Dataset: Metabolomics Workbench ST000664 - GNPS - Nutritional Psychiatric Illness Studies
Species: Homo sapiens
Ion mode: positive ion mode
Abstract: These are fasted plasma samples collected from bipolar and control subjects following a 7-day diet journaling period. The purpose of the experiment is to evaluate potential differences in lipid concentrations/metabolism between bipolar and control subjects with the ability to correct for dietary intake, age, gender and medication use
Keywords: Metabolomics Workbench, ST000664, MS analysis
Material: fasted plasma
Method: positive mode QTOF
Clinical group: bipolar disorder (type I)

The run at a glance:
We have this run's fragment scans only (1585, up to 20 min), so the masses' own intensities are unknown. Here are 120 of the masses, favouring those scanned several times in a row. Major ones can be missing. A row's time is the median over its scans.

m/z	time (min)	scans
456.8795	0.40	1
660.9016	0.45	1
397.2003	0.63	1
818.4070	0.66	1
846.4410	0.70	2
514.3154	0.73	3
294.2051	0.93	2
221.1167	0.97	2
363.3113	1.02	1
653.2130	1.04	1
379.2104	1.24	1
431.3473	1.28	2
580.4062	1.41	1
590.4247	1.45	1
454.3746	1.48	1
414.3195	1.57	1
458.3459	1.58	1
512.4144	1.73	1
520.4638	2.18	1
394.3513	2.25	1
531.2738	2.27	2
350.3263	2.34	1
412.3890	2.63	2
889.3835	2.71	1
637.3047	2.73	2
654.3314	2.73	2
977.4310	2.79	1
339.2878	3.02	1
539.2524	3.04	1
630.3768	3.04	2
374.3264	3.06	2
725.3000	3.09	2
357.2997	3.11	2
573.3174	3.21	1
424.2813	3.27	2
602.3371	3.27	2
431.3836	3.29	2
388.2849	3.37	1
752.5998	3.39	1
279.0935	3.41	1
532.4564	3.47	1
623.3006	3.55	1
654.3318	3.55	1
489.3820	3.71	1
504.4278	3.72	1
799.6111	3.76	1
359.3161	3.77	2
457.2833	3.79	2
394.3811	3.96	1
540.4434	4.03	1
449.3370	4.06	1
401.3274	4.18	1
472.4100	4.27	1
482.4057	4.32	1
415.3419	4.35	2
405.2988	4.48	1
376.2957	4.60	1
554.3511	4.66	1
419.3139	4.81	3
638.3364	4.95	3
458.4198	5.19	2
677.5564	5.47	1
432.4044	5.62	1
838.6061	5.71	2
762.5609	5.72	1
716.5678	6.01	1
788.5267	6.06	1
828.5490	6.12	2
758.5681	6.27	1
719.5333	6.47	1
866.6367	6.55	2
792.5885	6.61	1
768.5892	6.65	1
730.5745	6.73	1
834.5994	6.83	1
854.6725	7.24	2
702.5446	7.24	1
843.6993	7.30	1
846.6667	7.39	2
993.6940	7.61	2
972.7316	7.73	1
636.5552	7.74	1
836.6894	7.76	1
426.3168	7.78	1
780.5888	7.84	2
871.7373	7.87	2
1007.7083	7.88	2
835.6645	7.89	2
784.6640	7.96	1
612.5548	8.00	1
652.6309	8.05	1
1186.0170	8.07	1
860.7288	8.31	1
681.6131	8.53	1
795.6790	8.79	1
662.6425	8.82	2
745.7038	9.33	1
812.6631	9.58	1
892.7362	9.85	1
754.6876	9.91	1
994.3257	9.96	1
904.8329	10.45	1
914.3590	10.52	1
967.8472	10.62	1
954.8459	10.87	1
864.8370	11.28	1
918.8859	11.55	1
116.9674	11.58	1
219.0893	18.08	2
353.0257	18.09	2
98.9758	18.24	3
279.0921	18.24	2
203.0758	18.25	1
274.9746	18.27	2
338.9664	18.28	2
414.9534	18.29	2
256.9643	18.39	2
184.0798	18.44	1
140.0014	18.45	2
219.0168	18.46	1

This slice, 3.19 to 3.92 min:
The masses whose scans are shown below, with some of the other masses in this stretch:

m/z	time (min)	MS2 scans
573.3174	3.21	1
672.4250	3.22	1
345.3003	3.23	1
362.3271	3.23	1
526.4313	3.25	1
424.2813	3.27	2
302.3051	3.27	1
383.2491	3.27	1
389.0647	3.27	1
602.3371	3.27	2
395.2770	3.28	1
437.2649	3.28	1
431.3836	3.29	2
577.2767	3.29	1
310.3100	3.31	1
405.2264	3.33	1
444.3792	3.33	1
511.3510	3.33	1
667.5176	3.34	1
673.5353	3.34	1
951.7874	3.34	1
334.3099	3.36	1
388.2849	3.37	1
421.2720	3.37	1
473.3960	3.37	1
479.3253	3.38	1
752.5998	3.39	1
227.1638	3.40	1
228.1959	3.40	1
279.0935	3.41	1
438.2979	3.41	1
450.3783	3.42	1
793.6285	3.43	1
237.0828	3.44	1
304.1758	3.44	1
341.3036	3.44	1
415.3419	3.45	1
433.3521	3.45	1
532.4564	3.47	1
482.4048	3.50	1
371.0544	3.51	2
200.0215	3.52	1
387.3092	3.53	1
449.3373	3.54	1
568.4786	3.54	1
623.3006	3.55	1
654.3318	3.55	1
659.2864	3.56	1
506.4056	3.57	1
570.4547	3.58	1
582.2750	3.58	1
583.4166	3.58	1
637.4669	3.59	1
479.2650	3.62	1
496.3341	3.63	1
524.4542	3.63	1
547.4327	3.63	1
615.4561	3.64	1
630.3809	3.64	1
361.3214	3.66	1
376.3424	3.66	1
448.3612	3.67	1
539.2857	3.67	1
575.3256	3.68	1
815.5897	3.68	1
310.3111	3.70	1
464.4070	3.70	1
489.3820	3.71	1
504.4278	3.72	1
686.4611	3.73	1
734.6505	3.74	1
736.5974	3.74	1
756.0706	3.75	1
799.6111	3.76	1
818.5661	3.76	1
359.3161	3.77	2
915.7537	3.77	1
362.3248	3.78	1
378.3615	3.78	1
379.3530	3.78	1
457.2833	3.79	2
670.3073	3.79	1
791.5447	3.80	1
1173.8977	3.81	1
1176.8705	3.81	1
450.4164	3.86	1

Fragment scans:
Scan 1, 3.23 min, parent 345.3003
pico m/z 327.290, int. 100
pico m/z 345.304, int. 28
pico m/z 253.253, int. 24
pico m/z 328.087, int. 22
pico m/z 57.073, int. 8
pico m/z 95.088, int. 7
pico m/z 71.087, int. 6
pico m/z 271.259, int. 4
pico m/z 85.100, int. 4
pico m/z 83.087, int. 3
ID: Tentatively the lipid MG 17:0 (C20H40O4, [M+H]+). This scan alone may not settle the call. Estimated probability 0.67.
Fragment ions: 253.253 C17H33O+ loss of C3H8O3; 327.290 C20H39O3+ loss of H2O; 345.304 C20H41O4+ precursor

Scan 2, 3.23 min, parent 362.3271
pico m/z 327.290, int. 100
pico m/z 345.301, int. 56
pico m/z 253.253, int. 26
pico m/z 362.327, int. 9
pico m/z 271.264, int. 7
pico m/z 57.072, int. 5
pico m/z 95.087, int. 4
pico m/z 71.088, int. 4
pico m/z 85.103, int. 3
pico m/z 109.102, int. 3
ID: Comes out with scan 1, and the two masses fit one molecule, C20H40O4, as [M+H]+ there and [M+NH4]+ here. Likely the lipid MG 17:0 (C20H40O4, [M+NH4]+). Estimated probability 0.83.
Fragment ions: 95.087 C7H11+; 253.253 C17H33O+; 271.264 C17H35O2+ loss of C3H9NO2; 327.290 C20H39O3+ loss of H2O + NH3; 345.301 C20H41O4+ loss of NH3; 362.327 C20H44NO4+ precursor

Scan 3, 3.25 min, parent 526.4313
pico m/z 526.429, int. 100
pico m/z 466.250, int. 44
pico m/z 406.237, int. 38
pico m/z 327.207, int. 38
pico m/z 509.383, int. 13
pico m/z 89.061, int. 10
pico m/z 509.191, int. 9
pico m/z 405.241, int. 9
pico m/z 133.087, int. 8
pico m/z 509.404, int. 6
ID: The ion is C27H60NO8+. This scan alone may not settle the call. Much of the strong signal is not assigned to this ion.

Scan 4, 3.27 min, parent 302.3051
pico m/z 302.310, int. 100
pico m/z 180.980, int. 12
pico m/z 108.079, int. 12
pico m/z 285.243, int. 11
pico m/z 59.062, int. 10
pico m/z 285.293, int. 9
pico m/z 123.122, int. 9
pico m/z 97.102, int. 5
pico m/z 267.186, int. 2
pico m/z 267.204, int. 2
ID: By mass alone: 97.102 C7H13+, 59.062 C2H7N2+.

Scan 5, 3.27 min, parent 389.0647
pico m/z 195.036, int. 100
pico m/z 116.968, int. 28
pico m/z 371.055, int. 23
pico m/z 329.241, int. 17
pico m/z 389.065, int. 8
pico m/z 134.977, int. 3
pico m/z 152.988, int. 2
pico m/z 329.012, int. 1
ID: The ion at 195.036 would be the monomer if this is a proton-bound dimer. Losses from the precursor: H2O to 371.055.

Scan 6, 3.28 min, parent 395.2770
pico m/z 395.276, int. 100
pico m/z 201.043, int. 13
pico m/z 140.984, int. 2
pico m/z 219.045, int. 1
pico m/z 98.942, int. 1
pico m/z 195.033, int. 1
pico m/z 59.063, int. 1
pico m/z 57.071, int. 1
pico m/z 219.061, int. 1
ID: The ion is C21H40NaO5+. Another ion of the same compound would help confirm this.

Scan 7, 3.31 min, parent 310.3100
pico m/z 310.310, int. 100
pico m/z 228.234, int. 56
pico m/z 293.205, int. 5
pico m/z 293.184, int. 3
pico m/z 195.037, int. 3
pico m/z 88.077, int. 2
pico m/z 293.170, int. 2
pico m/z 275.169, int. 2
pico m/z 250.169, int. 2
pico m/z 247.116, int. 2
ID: [M+H]+ of C20H39NO; a weak lead is N-cyclohexyltetradecanamide, CCCCCCCCCCCCCC(=O)NC1CCCCC1 or something close to it. Estimated probability 0.62.
Fragment ions: 228.234 C14H30NO+ loss of C6H10; 310.310 C20H40NO+ precursor

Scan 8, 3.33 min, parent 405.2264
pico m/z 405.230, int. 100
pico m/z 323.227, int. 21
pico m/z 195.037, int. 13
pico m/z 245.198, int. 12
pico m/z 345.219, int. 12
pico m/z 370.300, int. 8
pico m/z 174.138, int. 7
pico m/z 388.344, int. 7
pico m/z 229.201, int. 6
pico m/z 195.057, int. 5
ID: Unknown.

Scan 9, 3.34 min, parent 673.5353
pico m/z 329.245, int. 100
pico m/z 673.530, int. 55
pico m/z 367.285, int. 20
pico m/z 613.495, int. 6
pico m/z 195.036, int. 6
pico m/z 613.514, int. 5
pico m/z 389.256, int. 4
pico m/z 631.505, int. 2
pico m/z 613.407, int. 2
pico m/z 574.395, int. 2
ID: Candidate ion formulas, none certain: C37H73N2O8+, score 0.11.

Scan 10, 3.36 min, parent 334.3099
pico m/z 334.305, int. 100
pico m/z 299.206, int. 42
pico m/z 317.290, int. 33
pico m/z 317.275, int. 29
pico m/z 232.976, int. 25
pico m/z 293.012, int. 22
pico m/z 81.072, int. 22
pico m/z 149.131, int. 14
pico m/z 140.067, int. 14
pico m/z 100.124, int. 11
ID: Not annotated.

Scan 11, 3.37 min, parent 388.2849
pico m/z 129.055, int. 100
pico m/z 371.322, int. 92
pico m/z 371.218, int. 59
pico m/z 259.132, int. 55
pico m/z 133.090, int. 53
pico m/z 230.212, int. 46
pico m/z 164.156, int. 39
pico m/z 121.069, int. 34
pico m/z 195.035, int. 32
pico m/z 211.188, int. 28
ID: Ion formula probably C24H38NO3+.

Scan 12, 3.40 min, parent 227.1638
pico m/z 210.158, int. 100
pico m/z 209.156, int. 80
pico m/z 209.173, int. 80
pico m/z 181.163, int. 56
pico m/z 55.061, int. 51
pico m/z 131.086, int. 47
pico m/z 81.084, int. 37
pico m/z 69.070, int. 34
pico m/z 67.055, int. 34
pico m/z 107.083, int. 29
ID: By mass alone: 69.070 C5H9+, 67.055 C5H7+.

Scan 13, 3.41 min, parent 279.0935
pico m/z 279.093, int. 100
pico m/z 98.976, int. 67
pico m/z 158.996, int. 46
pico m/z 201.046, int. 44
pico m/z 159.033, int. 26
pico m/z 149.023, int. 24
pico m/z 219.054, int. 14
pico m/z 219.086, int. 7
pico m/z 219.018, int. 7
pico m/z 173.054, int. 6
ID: The ion is C18H16OP+. Much of the strong signal is not assigned to this ion.

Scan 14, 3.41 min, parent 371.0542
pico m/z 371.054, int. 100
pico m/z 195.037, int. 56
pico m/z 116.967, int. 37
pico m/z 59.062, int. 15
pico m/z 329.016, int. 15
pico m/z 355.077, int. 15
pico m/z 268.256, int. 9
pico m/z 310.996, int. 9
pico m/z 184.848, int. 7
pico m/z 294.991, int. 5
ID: Ion formula probably C22H11O6+. May be an in-source fragment. Much of the strong signal is not assigned to this ion.

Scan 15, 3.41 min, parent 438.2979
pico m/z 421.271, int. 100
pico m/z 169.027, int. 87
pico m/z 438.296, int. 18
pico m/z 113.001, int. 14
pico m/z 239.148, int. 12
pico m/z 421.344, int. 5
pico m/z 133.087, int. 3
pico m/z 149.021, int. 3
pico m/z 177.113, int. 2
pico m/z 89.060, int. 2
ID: Ion formula probably C21H45NO6P+. The call may need more than this one scan. Estimated probability 0.79.
Fragment ions: 113.001 CH6O4P+; 169.027 C4H10O5P+; 421.271 C21H42O6P+ loss of NH3; 438.296 C21H45NO6P+ precursor

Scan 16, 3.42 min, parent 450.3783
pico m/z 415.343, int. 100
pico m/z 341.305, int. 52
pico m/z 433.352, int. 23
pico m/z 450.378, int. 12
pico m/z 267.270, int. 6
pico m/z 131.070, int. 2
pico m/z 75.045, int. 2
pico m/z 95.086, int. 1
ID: [M+NH4]+ of C24H48O6; a weak lead is 3-(2,3-Dihydroxypropoxy)-2-hydroxypropyl stearate, CCCCCCCCCCCCCCCCCC(=O)OCC(O)COCC(O)CO or something close to it. Estimated probability 0.65. Class: Glycerolipids.
Fragment ions: 341.305 C21H41O3+; 415.343 C24H47O5+ loss of H2O + NH3; 433.352 C24H49O6+ loss of NH3; 450.378 C24H52NO6+ precursor

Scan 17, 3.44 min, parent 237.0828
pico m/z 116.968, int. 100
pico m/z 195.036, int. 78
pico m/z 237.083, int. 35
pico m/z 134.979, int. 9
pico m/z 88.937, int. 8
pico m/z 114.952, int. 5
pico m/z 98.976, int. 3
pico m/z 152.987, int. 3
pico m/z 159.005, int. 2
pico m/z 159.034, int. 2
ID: Reads as inorganic or metal-containing ion. Estimated probability 0.93.

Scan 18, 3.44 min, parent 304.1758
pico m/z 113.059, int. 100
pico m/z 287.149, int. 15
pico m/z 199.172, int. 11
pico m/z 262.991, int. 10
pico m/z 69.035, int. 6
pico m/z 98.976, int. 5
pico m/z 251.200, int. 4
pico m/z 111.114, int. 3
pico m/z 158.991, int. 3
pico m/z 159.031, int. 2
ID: Likely C=C(C)C(=O)OCCOCCOCCOC(=O)C(=C)C (C14H22O6, [M+NH4]+). Estimated probability 0.79. Class: Carboxylic acids and derivatives.
Structure candidates for C14H22O6 [M+NH4]+, most likely first: C=C(C)C(=O)OCCOCCOCCOC(=O)C(=C)C (79%); other (21%)
Fragment ions: 69.035 C4H5O+; 113.059 C6H9O2+; 287.149 C14H23O6+ loss of NH3

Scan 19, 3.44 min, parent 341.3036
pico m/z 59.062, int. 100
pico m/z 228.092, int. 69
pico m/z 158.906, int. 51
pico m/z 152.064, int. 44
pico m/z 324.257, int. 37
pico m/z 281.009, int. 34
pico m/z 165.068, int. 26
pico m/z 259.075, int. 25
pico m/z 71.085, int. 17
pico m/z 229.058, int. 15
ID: Ion formula probably C21H41O3+. Another ion of the same compound would help confirm this.

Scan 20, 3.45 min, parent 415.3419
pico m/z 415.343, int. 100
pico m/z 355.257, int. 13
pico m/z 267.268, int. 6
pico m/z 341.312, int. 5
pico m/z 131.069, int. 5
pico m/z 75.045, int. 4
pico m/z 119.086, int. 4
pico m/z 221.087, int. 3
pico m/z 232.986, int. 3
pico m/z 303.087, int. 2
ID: Ion formula probably C24H47O5+. This scan alone may not settle the call.

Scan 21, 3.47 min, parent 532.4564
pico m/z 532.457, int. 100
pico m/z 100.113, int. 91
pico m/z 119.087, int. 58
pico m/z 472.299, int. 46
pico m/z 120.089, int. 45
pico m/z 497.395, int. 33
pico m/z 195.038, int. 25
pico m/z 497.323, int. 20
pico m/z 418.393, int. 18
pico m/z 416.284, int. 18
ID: By mass alone: 100.113 C6H14N+.

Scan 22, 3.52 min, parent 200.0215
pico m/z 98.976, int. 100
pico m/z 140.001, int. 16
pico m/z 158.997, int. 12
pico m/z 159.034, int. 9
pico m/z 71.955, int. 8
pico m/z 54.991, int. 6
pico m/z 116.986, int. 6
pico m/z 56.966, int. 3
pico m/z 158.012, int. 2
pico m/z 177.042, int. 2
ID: Likely calcium adduct ion: CaC6H10NO4+. Estimated probability 0.80.

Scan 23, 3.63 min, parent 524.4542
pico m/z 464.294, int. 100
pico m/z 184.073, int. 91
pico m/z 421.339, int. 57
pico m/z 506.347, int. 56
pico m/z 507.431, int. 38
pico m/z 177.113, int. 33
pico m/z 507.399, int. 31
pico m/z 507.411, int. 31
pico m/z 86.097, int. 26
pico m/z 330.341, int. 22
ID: Losses from the precursor: NH3 to 507.431. By mass alone: 86.097 C5H12N+.

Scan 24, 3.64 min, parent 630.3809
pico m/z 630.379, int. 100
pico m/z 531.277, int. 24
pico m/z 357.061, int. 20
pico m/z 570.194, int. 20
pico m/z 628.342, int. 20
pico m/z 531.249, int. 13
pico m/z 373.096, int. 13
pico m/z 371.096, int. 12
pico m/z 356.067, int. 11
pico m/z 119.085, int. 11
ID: By mass alone: 119.085 C9H11+.

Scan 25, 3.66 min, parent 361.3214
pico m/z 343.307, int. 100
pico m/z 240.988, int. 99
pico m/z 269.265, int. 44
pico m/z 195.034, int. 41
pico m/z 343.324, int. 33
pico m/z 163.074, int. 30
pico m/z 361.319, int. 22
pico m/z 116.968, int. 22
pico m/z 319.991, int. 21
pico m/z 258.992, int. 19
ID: Ion formula probably C21H43O4+. The selected precursor is its M+2 isotope peak.

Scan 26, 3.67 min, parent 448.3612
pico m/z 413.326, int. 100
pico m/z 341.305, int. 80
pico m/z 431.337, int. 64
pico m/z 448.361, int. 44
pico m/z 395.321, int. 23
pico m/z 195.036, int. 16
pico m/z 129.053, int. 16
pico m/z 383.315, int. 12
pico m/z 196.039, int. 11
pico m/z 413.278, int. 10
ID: Ion formula probably C24H50NO6+.
Fragment ions: 341.305 C21H41O3+; 383.315 C23H43O4+; 413.326 C24H45O5+ loss of H2O + NH3; 431.337 C24H47O6+ loss of NH3; 448.361 C24H50NO6+ precursor

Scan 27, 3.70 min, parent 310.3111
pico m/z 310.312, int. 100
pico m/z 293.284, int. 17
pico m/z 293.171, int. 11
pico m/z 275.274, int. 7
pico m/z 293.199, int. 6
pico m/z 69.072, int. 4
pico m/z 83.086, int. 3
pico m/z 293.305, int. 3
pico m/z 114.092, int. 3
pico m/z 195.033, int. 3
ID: Ion formula probably C20H40NO+.

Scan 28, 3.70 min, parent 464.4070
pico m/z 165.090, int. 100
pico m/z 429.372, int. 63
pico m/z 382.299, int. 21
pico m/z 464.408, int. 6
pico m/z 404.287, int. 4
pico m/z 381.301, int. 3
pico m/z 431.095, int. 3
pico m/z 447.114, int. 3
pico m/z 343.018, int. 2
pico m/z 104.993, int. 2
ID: Candidate ion formulas, none certain: C29H54NO3+, score 0.50. If right, neutral C29H53NO3, [M+H]+. If C29H54NO3+: fragment formulas: 429.372 C29H49O2+, 165.090 C10H13O2+. Losses from the precursor: H2O + NH3 to 429.372.

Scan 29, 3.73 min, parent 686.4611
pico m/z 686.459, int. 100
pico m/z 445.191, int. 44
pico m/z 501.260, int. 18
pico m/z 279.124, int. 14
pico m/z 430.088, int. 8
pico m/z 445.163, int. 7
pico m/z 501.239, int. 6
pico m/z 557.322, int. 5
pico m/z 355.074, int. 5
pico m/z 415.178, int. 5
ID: Ion formula probably C40H64NO8+. This scan alone may not settle the call.

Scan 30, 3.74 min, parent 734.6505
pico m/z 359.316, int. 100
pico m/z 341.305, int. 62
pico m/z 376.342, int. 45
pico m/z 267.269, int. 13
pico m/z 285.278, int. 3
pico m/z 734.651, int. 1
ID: Likely formula C21H42O4 ([2M+NH4]+, ion C42H88NO8+). Another ion of the same compound would help confirm this. Estimated probability 0.71.
Fragment ions: 267.269 C18H35O+; 341.305 C21H41O3+; 359.316 C21H43O4+; 376.342 C21H46NO4+; 734.651 C42H88NO8+ precursor

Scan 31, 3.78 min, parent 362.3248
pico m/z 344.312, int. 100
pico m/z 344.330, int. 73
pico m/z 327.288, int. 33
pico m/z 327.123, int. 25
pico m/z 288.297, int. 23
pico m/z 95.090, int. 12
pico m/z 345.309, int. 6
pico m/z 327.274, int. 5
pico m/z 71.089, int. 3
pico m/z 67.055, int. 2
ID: Ion formula probably C20H44NO4+. This scan alone may not settle the call.

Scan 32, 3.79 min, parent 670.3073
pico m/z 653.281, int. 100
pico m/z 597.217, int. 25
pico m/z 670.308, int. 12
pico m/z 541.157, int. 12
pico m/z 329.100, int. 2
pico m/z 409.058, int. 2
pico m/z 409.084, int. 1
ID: Candidate ion formulas, none certain: C32H48NO14+, score 0.55. If right, neutral C32H44O14, [M+NH4]+. If C32H48NO14+: peaks explained: 653.281 C32H45O14+, 597.217 C28H37O14+, 541.157 C24H29O14+. Losses from the precursor: NH3 to 653.281.

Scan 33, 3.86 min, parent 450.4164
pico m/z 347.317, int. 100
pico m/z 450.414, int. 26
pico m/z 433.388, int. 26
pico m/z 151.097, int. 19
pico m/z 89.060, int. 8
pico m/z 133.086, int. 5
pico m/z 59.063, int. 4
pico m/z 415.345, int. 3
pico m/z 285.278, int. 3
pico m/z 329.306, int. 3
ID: Ion formula probably C25H56NO5+. Estimated probability 0.65.
Fragment ions: 151.097 C6H15O4+; 347.317 C20H43O4+; 433.388 C25H53O5+ loss of NH3; 450.414 C25H56NO5+ precursor

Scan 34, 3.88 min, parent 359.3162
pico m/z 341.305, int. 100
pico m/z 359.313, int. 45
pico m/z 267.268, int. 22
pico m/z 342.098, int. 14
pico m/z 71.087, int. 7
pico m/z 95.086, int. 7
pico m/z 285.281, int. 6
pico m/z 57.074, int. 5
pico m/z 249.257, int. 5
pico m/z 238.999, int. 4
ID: Elutes with scan 30, and the two masses fit one molecule, C21H42O4, as [2M+NH4]+ there and [M+H]+ here. Likely the lipid MG 18:0 (C21H42O4, [M+H]+). Estimated probability 0.75.
Fragment ions: 95.086 C7H11+; 249.257 C18H33+; 267.268 C18H35O+ loss of C3H8O3; 285.281 C18H37O2+ loss of C3H6O2; 341.305 C21H41O3+ loss of H2O; 359.313 C21H43O4+ precursor

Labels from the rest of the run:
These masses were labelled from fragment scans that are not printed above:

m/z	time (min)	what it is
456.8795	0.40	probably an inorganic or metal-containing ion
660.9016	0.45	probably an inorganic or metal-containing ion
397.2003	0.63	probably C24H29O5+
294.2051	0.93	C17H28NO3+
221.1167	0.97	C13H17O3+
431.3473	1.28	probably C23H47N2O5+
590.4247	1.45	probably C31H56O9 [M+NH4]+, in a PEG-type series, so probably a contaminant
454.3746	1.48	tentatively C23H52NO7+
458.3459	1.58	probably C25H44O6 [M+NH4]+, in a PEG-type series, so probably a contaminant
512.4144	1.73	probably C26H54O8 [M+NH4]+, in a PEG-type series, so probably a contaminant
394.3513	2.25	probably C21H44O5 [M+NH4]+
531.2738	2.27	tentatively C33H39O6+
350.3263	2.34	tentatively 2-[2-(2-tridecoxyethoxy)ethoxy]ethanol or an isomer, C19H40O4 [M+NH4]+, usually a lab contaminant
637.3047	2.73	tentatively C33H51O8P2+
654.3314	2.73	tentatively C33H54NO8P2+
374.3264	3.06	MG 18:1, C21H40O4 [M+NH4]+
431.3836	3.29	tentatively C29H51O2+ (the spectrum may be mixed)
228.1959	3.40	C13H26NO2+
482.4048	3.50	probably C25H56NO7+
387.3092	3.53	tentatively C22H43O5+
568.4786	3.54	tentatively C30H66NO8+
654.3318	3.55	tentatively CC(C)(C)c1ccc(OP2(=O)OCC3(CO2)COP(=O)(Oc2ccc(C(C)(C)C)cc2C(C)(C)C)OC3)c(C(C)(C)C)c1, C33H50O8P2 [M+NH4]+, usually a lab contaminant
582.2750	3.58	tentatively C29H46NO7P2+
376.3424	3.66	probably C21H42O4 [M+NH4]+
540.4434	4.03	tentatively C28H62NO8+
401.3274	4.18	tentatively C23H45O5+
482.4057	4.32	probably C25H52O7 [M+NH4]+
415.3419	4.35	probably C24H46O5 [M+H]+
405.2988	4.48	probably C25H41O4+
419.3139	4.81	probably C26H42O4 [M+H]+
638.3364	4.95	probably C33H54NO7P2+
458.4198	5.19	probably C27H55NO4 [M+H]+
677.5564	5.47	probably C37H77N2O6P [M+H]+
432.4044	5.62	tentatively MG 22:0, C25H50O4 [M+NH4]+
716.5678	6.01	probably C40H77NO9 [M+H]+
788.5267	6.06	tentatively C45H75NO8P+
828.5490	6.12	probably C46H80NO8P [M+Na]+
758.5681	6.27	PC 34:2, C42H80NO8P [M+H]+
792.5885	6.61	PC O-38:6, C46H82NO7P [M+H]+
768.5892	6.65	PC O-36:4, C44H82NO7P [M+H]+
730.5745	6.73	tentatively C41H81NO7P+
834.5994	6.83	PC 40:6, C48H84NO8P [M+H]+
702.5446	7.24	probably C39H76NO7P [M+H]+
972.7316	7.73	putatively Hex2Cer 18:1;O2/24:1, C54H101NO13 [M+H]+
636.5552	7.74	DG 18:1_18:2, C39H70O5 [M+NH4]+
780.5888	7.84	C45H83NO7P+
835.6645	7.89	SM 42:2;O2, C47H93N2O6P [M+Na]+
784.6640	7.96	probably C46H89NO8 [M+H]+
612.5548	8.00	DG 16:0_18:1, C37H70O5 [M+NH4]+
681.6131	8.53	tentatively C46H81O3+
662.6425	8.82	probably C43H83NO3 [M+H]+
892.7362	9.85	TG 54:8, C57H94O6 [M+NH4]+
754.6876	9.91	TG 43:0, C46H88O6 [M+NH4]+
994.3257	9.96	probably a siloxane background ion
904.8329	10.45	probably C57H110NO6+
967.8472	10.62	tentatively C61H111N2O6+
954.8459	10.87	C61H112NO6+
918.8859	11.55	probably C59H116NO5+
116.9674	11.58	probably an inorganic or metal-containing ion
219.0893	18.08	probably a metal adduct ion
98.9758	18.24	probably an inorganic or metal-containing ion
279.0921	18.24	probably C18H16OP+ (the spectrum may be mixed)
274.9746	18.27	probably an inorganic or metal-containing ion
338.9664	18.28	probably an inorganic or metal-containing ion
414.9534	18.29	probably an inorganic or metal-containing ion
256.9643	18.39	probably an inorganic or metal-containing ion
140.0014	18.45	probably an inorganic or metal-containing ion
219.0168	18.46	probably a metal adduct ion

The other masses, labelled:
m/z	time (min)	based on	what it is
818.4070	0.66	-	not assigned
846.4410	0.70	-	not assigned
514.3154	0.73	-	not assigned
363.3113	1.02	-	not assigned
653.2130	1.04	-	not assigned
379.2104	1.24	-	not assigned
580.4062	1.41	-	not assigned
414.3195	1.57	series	probably a PEG-type polymer or detergent, one of a series 44.026 Da apart in neutral mass
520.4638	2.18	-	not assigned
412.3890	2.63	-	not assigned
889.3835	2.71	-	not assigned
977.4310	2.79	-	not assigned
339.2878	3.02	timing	probably [M+H-H2O]+ of the molecule that gives 374.3264 (MG 18:1)
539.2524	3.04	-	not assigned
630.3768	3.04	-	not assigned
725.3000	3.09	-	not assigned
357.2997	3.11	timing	probably [M+H]+ of the molecule that gives 374.3264 (MG 18:1)
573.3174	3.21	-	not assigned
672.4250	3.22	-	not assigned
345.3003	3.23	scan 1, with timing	probably [M+H]+ of the molecule that gives 362.3271 (likely MG 17:0)
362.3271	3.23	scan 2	likely MG 17:0, C20H40O4 [M+NH4]+
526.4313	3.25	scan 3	probably C27H60NO8+ (the spectrum may be mixed)
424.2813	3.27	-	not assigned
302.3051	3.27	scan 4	not assigned
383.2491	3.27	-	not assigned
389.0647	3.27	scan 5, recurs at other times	not assigned (perhaps background, or a peak's tail)
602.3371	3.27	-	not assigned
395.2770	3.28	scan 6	probably C21H40NaO5+
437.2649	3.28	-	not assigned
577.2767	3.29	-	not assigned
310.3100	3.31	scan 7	tentatively N-cyclohexyltetradecanamide or an isomer, C20H39NO [M+H]+, usually a lab contaminant
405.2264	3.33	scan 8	not assigned
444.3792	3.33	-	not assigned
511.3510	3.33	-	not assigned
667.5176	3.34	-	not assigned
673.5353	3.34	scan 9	not assigned
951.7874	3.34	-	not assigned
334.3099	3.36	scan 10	not assigned
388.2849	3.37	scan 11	tentatively C24H38NO3+
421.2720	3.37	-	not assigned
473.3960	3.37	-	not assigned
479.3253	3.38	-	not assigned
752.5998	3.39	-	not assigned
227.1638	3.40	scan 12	not assigned
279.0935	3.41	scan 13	probably C18H16OP+ (the spectrum may be mixed)
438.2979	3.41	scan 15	tentatively C21H45NO6P+
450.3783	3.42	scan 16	tentatively 3-(2,3-Dihydroxypropoxy)-2-hydroxypropyl stearate or an isomer, C24H48O6 [M+NH4]+, usually a lab contaminant
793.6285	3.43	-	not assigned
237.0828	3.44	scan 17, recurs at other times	probably an inorganic or metal-containing ion (perhaps background, or a peak's tail)
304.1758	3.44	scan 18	likely C=C(C)C(=O)OCCOCCOCCOC(=O)C(=C)C, C14H22O6 [M+NH4]+, usually a lab contaminant
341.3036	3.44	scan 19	tentatively C21H41O3+
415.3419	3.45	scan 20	tentatively C24H47O5+
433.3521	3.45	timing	probably [M+H]+ of the molecule that gives 450.3783 (C24H48O6), usually a lab contaminant
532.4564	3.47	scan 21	not assigned
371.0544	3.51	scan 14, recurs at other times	tentatively C22H11O6+ (the spectrum may be mixed) (perhaps background, or a peak's tail)
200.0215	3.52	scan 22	probably a calcium adduct ion
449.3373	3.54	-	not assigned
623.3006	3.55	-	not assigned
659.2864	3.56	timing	probably [M+Na]+ of the molecule that gives 654.3318 (C33H50O8P2), usually a lab contaminant
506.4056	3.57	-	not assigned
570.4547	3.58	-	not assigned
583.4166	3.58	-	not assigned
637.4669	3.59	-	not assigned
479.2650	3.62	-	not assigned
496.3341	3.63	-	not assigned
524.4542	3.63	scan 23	not assigned
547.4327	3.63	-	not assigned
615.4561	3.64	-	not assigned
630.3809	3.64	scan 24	not assigned
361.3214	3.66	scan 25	perhaps an isotope peak of C21H43O4+
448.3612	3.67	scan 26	tentatively C24H50NO6+
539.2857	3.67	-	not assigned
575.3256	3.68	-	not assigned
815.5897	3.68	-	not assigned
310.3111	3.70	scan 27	tentatively C20H40NO+
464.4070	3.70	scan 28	not assigned
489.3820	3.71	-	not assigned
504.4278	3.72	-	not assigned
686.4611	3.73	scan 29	tentatively C40H64NO8+
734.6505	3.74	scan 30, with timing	probably [2M+NH4]+ of the molecule that gives 359.3161 (likely MG 18:0)
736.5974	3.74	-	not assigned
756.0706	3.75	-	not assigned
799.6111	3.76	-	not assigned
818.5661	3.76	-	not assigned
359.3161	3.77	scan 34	likely MG 18:0, C21H42O4 [M+H]+
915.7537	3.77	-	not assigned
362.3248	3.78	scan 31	tentatively C20H44NO4+
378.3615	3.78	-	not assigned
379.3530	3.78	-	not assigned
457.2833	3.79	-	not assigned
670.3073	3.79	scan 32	not assigned
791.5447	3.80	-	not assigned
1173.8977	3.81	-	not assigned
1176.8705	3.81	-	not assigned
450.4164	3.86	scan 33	tentatively C25H56NO5+
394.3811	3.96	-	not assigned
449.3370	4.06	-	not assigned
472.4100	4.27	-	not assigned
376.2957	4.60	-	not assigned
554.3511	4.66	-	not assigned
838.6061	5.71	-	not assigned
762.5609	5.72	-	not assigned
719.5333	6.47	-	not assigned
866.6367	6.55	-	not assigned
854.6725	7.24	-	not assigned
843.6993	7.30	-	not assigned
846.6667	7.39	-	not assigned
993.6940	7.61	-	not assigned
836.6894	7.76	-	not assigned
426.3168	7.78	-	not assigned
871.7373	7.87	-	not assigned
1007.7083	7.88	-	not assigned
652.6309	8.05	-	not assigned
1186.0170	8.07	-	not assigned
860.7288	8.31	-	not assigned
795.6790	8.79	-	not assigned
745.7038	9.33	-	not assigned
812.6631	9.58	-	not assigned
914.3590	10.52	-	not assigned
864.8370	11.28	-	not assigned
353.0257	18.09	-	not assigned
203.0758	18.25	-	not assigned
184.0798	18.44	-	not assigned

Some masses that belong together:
- At 3.06 min, 3 masses probably come from one molecule, MG 18:1 (C21H40O4): 374.3264 [M+NH4]+, 357.2997 [M+H]+ and 339.2878 [M+H-H2O]+.
- At 3.23 min, 2 masses probably come from one molecule, likely MG 17:0 (C20H40O4): 362.3271 [M+NH4]+ and 345.3003 [M+H]+.
- At 3.42 min, 2 masses probably come from one molecule, tentatively 3-(2,3-Dihydroxypropoxy)-2-hydroxypropyl stearate or an isomer (C24H48O6), usually a lab contaminant: 450.3783 [M+NH4]+ and 433.3521 [M+H]+.
- At 3.55 min, 2 masses probably come from one molecule, tentatively CC(C)(C)c1ccc(OP2(=O)OCC3(CO2)COP(=O)(Oc2ccc(C(C)(C)C)cc2C(C)(C)C)OC3)c(C(C)(C)C)c1 (C33H50O8P2), usually a lab contaminant: 654.3318 [M+NH4]+ and 659.2864 [M+Na]+.
- At 3.77 min, 2 masses probably come from one molecule, likely MG 18:0 (C21H42O4): 359.3161 [M+H]+ and 734.6505 [2M+NH4]+.